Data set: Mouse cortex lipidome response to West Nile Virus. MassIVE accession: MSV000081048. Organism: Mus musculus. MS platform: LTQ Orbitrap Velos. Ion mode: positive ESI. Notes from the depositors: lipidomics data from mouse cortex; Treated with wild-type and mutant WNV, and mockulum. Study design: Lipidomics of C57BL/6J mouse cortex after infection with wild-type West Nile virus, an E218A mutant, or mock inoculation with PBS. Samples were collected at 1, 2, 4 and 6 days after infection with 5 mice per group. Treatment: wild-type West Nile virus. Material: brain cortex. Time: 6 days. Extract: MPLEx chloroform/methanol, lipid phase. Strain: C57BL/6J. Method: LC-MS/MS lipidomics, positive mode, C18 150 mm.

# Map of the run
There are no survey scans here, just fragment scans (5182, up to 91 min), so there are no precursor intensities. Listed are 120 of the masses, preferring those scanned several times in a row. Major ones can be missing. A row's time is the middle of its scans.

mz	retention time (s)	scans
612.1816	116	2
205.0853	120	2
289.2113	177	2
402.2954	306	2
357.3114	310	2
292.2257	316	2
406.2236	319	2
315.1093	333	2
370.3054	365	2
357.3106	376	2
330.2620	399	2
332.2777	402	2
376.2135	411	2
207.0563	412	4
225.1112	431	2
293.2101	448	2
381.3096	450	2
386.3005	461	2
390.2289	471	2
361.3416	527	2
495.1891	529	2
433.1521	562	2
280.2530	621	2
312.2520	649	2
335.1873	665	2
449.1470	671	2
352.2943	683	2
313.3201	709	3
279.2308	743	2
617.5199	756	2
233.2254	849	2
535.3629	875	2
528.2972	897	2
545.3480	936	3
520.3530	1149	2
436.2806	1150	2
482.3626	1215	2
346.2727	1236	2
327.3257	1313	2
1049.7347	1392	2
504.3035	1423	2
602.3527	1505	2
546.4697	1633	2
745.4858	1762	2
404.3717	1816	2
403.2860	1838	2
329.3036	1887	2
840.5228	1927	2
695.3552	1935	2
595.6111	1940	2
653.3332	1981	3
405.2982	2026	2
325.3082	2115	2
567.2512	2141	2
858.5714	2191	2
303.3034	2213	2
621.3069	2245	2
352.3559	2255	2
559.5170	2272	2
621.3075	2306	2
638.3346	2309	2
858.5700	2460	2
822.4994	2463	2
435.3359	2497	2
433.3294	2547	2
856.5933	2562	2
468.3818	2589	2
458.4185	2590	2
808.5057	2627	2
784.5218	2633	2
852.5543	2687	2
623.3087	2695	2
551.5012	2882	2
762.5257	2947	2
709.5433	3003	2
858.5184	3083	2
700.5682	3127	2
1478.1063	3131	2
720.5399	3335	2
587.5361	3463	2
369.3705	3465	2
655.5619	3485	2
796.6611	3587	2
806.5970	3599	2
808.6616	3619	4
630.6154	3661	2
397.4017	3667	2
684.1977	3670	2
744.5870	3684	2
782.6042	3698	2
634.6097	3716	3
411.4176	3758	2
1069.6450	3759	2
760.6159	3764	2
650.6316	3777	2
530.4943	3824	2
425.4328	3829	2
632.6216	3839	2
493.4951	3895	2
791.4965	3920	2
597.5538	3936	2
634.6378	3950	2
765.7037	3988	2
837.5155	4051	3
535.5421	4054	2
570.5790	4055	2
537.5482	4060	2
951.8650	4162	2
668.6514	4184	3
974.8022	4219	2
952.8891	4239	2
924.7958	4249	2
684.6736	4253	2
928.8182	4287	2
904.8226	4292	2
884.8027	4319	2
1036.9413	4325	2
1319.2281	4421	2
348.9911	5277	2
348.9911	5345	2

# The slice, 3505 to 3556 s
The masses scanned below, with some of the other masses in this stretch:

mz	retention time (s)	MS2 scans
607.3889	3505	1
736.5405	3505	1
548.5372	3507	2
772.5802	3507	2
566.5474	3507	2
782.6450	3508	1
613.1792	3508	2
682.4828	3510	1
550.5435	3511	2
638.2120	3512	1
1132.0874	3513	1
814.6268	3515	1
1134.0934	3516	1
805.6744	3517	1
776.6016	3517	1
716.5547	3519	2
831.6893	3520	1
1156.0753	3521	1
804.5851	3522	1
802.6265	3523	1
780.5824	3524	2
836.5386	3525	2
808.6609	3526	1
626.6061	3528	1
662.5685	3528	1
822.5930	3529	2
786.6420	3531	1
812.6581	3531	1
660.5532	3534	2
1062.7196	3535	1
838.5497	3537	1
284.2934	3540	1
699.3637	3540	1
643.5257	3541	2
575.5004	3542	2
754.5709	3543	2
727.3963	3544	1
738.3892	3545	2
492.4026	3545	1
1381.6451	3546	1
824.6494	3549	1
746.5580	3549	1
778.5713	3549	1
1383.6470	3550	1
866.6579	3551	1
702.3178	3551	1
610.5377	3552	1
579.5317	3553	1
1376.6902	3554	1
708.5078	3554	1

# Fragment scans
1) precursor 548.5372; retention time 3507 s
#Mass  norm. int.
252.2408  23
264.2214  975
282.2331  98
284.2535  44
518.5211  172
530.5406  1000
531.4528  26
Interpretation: Composition C36H70NO2+; not identified further. This scan alone may not settle the call. Some main peaks are unassigned, so the spectrum may be mixed.

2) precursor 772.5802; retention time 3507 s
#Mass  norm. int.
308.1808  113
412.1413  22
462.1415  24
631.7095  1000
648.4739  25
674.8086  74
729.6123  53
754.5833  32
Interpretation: Composition C43H83NO8P+; not identified further. This scan alone may not settle the call.

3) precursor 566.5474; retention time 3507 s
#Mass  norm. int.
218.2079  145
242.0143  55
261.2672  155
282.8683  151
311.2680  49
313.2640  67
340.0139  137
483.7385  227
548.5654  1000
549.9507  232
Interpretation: Composition C36H72NO3+; not identified further. This scan alone may not settle the call. Some main peaks are unassigned, so the spectrum may be mixed.

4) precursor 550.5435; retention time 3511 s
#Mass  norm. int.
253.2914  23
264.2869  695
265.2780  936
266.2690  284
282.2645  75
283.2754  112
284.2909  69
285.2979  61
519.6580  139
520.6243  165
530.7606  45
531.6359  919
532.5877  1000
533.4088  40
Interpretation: Best ion formula, uncertain: C36H70NO2+. The selected precursor is its M+2 isotope peak.

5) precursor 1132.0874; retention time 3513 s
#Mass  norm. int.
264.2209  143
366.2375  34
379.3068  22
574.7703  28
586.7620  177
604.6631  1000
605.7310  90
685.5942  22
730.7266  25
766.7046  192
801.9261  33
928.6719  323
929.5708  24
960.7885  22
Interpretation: Best ion formula, uncertain: C72H143N2O6+. This ion alone may not settle the call. Some main peaks are unassigned, so the spectrum may be mixed.

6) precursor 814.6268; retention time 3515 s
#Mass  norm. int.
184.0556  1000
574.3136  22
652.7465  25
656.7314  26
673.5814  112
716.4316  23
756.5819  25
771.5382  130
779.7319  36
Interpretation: Best ion formula, uncertain: C46H89NO8P+. This scan alone may not settle the call. Some main peaks are unassigned, so the spectrum may be mixed.

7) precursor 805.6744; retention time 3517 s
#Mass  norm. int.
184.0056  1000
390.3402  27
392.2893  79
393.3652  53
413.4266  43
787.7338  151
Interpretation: Best ion formula, uncertain: C45H94N2O7P+. This scan alone may not settle the call.

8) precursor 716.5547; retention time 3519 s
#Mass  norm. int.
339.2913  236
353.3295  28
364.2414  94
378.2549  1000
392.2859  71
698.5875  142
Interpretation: Best ion formula, uncertain: C40H79NO7P+. (p = 0.64).
Peak assignments: 339.2913 = C24H37N+•

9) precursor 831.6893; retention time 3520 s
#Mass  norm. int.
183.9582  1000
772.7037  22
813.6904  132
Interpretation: Best ion formula, uncertain: C47H96N2O7P+. This scan alone may not settle the call.

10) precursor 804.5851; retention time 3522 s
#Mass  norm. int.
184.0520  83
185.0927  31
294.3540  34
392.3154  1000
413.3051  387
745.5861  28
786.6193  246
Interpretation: Best ion formula, uncertain: C47H83NO7P+. This scan alone may not settle the call. (p = 0.70).
Peak assignments: 392.3154 = C24H42NO3+ | 413.3051 = C27H41O3+

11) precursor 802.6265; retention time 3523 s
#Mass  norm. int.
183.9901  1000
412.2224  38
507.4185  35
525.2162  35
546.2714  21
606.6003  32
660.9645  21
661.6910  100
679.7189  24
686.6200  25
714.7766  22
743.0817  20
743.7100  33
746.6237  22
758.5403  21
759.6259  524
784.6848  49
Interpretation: Best ion formula, uncertain: C45H89NO8P+. This scan alone may not settle the call.

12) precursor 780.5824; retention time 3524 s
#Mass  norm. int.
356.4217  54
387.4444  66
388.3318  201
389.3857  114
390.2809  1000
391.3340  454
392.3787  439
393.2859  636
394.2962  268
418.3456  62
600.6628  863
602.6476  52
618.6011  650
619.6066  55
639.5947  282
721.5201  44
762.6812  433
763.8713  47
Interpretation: Best ion formula, uncertain: C45H83NO7P+. This scan alone may not settle the call.

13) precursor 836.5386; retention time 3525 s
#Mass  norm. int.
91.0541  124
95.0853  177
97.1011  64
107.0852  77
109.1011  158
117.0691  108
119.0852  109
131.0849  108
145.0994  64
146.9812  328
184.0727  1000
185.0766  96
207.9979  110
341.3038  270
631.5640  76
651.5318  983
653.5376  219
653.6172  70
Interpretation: Lipid PS 40:6 (C46H78NO10P, [M+H]+); chains and positions are not fixed. (p = 0.95).
Peak assignments: 91.0541 = C7H7+ | 95.0853 = C7H11+ | 97.1011 = C7H13+ | 107.0852 = C8H11+ | 109.1011 = C8H13+ | 117.0691 = C9H9+ | 119.0852 = C9H11+ | 131.0849 = C10H11+ | 184.0727 = C5H15NO4P+ | 341.3038 = C21H41O3+ | 631.5640 = C41H75O4+

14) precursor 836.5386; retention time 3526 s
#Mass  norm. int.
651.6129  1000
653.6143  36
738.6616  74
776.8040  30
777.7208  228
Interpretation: Composition C46H79NO10P+; not identified further. This scan alone may not settle the call.

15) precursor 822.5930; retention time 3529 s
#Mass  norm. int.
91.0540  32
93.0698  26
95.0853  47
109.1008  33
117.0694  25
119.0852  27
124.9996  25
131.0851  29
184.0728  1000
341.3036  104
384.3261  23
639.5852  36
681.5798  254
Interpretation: Best ion formula, uncertain: C47H85NO8P+. (p = 0.80). Likely class: Glycerophospholipids.
Peak assignments: 95.0853 = C7H11+ | 184.0728 = C5H15NO4P+ | 341.3036 = C21H41O3+ | 681.5798 = C45H77O4+

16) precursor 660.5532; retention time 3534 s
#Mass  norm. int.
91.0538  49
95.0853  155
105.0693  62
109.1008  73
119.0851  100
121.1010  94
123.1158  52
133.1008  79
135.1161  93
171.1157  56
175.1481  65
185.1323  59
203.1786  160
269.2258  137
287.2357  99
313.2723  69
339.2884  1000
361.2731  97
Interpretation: Best ion formula, uncertain: C41H74NO5+.
Peak assignments: 91.0538 = C7H7+ | 95.0853 = C7H11+ | 105.0693 = C8H9+ | 109.1008 = C8H13+ | 119.0851 = C9H11+ | 121.1010 = C9H13+ | 123.1158 = C9H15+ | 133.1008 = C10H13+ | 135.1161 = C10H15+ | 171.1157 = C13H15+ | 175.1481 = C13H19+ | 185.1323 = C14H17+ | 203.1786 = C15H23+ | 269.2258 = C20H29+ | 287.2357 = C20H31O+ | 313.2723 = C19H37O3+ | 339.2884 = C21H39O3+ | 361.2731 = C23H37O3+

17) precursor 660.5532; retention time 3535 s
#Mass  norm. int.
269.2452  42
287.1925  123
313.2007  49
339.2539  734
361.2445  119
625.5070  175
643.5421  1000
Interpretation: Best ion formula, uncertain: C41H74NO5+. Some main peaks are unassigned, so the spectrum may be mixed.

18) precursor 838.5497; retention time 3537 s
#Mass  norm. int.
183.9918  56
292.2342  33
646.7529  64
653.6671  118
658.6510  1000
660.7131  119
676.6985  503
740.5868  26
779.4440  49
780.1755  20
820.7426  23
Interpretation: Best ion formula, uncertain: C46H79NO10P+. The selected precursor is its M+2 isotope peak.

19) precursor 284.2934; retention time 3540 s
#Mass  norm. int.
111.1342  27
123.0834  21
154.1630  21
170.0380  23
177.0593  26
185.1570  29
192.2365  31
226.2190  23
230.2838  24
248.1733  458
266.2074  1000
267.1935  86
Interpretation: Best ion formula, uncertain: C18H38NO+.

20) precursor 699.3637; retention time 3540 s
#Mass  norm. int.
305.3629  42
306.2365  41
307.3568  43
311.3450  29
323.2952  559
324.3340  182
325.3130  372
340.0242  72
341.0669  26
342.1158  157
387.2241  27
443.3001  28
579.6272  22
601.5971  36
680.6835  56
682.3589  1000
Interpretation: No formula scored well. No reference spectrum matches.

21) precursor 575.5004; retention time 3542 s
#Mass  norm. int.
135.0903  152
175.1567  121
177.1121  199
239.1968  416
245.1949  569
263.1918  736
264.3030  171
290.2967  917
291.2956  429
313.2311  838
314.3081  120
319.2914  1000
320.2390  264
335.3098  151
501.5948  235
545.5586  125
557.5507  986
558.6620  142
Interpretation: Composition C37H67O4+; not identified further. This scan alone may not settle the call. Some main peaks are unassigned, so the spectrum may be mixed.

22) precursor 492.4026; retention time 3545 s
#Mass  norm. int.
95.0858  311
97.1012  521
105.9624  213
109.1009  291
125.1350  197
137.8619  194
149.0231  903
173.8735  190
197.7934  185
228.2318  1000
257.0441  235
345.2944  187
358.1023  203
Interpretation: Best ion formula, uncertain: C30H54NO4+. (p = 0.75).
Peak assignments: 95.0858 = C7H11+ | 97.1012 = C7H13+ | 109.1009 = C8H13+ | 149.0231 = C8H5O3+ | 228.2318 = C14H30NO+

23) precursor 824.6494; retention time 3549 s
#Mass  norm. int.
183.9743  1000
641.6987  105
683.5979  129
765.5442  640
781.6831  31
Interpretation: Best ion formula, uncertain: C48H91NO7P+. Some main peaks are unassigned, so the spectrum may be mixed.

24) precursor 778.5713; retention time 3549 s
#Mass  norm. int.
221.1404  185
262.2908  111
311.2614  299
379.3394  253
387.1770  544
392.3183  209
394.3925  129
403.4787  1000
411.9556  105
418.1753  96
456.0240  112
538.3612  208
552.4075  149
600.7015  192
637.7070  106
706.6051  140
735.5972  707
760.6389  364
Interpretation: Best ion formula, uncertain: C45H81NO7P+.

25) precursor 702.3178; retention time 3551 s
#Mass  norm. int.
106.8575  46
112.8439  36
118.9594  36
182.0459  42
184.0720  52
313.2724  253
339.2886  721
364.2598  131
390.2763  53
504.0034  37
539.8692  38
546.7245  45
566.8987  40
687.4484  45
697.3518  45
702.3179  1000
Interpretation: Ranked ion formulas (unconfirmed): C31H54NNaO13P+, score 0.16. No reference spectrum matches.

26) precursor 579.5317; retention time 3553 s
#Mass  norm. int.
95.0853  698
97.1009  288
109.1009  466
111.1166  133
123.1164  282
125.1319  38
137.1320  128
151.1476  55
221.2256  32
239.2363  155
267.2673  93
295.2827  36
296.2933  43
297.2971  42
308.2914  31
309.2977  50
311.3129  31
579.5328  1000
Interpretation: Best ion formula, uncertain: C37H71O4+.
Peak assignments: 95.0853 = C7H11+ | 97.1009 = C7H13+ | 109.1009 = C8H13+ | 111.1166 = C8H15+ | 123.1164 = C9H15+ | 125.1319 = C9H17+ | 137.1320 = C10H17+ | 151.1476 = C11H19+ | 221.2256 = C16H29+ | 239.2363 = C16H31O+ | 267.2673 = C18H35O+ | 579.5328 = C37H71O4+ precursor

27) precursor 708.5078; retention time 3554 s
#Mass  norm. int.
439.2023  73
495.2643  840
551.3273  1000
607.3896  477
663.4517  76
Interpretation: Ranked ion formulas (unconfirmed): C44H71NO4P+, score 0.13. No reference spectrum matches.

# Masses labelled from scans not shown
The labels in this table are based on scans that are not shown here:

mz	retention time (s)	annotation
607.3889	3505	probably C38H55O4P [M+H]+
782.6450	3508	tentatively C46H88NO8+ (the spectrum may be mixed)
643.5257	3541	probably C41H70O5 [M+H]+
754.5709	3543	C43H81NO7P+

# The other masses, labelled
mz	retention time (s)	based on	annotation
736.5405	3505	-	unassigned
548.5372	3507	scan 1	probably C36H70NO2+ (the spectrum may be mixed)
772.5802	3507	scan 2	probably C43H83NO8P+
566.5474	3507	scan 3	probably C36H72NO3+ (the spectrum may be mixed)
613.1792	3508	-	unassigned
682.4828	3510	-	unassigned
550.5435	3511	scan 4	perhaps an isotope peak of C36H70NO2+
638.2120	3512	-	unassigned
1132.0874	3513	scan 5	tentatively C72H143N2O6+ (the spectrum may be mixed)
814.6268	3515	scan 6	tentatively C46H89NO8P+ (the spectrum may be mixed)
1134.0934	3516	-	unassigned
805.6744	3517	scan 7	tentatively C45H94N2O7P+
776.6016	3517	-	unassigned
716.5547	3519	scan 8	tentatively C40H79NO7P+
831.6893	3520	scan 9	tentatively C47H96N2O7P+
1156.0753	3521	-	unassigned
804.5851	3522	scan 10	tentatively C47H83NO7P+
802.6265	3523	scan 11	tentatively C45H89NO8P+
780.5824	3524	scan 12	tentatively C45H83NO7P+
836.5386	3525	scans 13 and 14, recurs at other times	PS 40:6, C46H78NO10P [M+H]+ (perhaps background, or a peak's tail)
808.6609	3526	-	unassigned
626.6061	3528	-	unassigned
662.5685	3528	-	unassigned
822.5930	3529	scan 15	tentatively C47H85NO8P+
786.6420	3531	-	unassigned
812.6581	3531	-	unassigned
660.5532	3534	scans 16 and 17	tentatively C41H74NO5+
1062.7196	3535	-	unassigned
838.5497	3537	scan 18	perhaps an isotope peak of C46H79NO10P+
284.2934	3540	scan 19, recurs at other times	tentatively C18H38NO+ (perhaps background, or a peak's tail)
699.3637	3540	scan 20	unassigned
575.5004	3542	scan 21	probably C37H67O4+ (the spectrum may be mixed)
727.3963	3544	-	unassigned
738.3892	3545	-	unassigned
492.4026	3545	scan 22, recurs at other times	tentatively C30H54NO4+ (perhaps background, or a peak's tail)
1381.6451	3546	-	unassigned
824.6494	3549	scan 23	tentatively C48H91NO7P+ (the spectrum may be mixed)
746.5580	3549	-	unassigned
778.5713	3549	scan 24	tentatively C45H81NO7P+
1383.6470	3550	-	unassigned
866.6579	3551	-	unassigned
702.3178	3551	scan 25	unassigned
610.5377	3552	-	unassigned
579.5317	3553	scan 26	tentatively C37H71O4+
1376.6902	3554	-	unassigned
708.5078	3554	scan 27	unassigned